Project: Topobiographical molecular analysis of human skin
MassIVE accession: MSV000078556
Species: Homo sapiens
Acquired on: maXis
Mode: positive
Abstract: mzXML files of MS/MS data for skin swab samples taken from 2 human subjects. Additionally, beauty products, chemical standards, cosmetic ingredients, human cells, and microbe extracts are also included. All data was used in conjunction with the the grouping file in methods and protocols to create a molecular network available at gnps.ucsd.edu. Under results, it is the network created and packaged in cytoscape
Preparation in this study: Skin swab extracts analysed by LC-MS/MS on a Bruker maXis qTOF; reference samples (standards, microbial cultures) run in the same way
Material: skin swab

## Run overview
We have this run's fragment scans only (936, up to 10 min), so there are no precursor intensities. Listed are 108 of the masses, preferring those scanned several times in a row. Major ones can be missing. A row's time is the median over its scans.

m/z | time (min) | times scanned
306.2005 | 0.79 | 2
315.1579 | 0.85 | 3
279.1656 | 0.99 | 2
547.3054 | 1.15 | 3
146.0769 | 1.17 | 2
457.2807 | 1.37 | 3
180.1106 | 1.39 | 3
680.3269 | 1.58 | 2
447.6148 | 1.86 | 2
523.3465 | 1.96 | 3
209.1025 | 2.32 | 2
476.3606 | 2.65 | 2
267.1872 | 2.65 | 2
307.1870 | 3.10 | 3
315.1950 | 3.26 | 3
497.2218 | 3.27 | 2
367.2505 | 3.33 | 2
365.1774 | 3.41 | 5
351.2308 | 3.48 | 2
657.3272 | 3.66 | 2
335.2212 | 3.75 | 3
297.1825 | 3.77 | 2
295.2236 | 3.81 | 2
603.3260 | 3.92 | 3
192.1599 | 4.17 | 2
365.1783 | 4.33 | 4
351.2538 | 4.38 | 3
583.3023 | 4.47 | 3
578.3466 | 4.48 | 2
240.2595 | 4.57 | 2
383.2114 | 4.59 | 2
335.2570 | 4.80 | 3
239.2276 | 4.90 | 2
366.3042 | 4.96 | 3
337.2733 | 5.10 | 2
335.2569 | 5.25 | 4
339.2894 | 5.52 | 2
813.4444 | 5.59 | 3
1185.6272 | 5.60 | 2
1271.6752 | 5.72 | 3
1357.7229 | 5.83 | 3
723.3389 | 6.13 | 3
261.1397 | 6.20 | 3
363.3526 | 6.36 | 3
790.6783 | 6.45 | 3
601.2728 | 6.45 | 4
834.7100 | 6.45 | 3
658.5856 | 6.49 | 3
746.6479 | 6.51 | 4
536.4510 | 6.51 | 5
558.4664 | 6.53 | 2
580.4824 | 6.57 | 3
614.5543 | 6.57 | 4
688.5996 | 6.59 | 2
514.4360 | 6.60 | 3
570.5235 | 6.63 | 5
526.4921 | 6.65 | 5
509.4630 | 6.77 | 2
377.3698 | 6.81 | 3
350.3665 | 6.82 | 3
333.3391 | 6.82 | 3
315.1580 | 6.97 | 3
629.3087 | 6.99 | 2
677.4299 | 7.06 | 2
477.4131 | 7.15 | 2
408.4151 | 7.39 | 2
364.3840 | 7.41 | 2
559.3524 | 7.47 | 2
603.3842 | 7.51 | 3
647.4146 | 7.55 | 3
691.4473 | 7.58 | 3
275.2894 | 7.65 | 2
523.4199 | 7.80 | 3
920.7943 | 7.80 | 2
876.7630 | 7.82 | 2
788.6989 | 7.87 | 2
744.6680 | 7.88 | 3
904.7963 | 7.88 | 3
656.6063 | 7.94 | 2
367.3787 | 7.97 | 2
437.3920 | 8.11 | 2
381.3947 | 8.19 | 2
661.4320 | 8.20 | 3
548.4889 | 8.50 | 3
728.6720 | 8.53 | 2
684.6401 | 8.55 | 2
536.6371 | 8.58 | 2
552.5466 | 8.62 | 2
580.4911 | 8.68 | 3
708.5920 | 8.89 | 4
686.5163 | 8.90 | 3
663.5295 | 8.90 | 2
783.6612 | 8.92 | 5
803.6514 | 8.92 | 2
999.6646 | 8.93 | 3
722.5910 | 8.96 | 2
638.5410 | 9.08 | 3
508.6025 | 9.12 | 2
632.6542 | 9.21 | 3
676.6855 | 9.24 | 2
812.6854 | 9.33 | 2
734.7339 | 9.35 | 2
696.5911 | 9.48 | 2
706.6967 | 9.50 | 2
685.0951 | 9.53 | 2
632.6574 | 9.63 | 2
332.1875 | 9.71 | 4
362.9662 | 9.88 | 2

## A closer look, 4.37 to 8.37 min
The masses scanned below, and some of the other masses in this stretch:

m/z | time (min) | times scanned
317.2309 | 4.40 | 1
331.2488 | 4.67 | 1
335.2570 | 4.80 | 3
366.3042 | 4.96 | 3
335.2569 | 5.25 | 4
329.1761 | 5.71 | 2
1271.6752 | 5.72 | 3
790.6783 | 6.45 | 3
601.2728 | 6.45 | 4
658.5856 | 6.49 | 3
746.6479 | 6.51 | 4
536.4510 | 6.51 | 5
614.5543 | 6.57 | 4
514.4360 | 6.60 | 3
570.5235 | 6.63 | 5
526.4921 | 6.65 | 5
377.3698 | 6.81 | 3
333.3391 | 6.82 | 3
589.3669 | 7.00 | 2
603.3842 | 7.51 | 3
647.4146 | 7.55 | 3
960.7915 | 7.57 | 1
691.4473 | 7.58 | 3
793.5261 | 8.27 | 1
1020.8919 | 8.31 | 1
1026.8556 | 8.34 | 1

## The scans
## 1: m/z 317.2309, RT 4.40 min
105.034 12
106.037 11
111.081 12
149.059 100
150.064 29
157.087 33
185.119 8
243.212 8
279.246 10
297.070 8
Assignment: Best ion formula, uncertain: C17H33O5+. This spectrum alone may not be enough to confirm it.
Annotated peaks: 157.087 C8H13O3+; 149.059 C9H9O2+; 111.081 C7H11O+; 105.034 C7H5O+

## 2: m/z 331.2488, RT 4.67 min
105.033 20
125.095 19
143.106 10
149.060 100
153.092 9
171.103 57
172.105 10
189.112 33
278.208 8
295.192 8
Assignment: Best ion formula, uncertain: C18H35O5+. A better scan would help confirm this.
Annotated peaks: 189.112 C9H17O4+; 153.092 C9H13O2+; 149.060 C9H9O2+; 143.106 C8H15O2+; 125.095 C8H13O+; 105.033 C7H5O+
Candidates for C18H34O5 [M+H]+, with the chance of each: 9-(9-hydroxynonoxy)-9-oxononanoic acid, O=C(O)CCCCCCCC(=O)OCCCCCCCCCO: 0.39; not listed: 0.61

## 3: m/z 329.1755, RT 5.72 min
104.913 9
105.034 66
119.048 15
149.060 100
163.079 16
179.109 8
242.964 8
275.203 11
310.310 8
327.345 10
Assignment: The ion is C20H25O4+.
Annotated peaks: 149.060 C9H9O2+; 119.048 C8H7O+; 105.034 C7H5O+

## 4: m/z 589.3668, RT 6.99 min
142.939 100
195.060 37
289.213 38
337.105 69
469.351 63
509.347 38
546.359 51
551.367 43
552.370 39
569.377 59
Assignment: Best ion formula, uncertain: C27H57O11S+. This ion alone may not settle the call.

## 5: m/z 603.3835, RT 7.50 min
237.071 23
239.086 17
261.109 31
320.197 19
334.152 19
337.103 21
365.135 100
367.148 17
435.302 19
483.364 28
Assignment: Best ion formula, uncertain: C30H60KO9+. This ion alone may not settle the call.

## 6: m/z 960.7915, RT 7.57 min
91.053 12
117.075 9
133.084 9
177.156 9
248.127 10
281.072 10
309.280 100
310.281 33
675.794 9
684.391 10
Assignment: Best ion formula, uncertain: C60H107NNaO6+. This ion alone may not settle the call.
Annotated peaks: 309.280 C20H37O2+

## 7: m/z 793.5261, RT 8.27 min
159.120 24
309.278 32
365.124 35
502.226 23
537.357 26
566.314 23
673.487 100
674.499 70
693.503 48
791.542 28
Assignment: Best ion formula, uncertain: C39H78NaO14+. This ion alone may not settle the call.
Annotated peaks: 693.503 C37H73O11+; 537.357 C27H53O10+

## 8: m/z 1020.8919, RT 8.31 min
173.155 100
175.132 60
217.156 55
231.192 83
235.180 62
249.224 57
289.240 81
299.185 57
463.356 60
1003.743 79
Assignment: Best ion formula, uncertain: C66H118NO6+.

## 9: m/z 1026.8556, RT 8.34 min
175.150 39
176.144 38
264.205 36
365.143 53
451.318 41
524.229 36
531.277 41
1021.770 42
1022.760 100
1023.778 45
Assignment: Best ion formula, uncertain: C67H112NO6+. A better scan would help confirm this.

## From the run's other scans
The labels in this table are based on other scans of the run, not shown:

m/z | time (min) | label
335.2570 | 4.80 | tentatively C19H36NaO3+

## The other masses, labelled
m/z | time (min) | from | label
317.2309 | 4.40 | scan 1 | tentatively C17H33O5+
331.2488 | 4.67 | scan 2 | tentatively C18H35O5+
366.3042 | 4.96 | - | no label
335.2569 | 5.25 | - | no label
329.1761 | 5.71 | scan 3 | C20H25O4+
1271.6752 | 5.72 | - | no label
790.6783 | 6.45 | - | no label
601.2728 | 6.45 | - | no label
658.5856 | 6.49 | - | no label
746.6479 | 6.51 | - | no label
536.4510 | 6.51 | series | probably a PEG-type polymer or detergent, one of a series with steps of C2H4O
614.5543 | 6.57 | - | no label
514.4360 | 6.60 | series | probably a PEG-type polymer or detergent, one of a series with steps of C2H4O
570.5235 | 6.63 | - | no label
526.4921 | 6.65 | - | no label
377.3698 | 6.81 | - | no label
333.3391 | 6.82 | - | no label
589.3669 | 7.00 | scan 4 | tentatively C27H57O11S+
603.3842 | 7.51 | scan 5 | tentatively C30H60KO9+
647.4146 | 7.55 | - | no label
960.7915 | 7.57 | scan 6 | tentatively C60H107NNaO6+
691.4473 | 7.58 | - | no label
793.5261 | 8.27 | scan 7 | tentatively C39H78NaO14+
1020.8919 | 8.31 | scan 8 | tentatively C66H118NO6+
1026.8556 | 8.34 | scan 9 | tentatively C67H112NO6+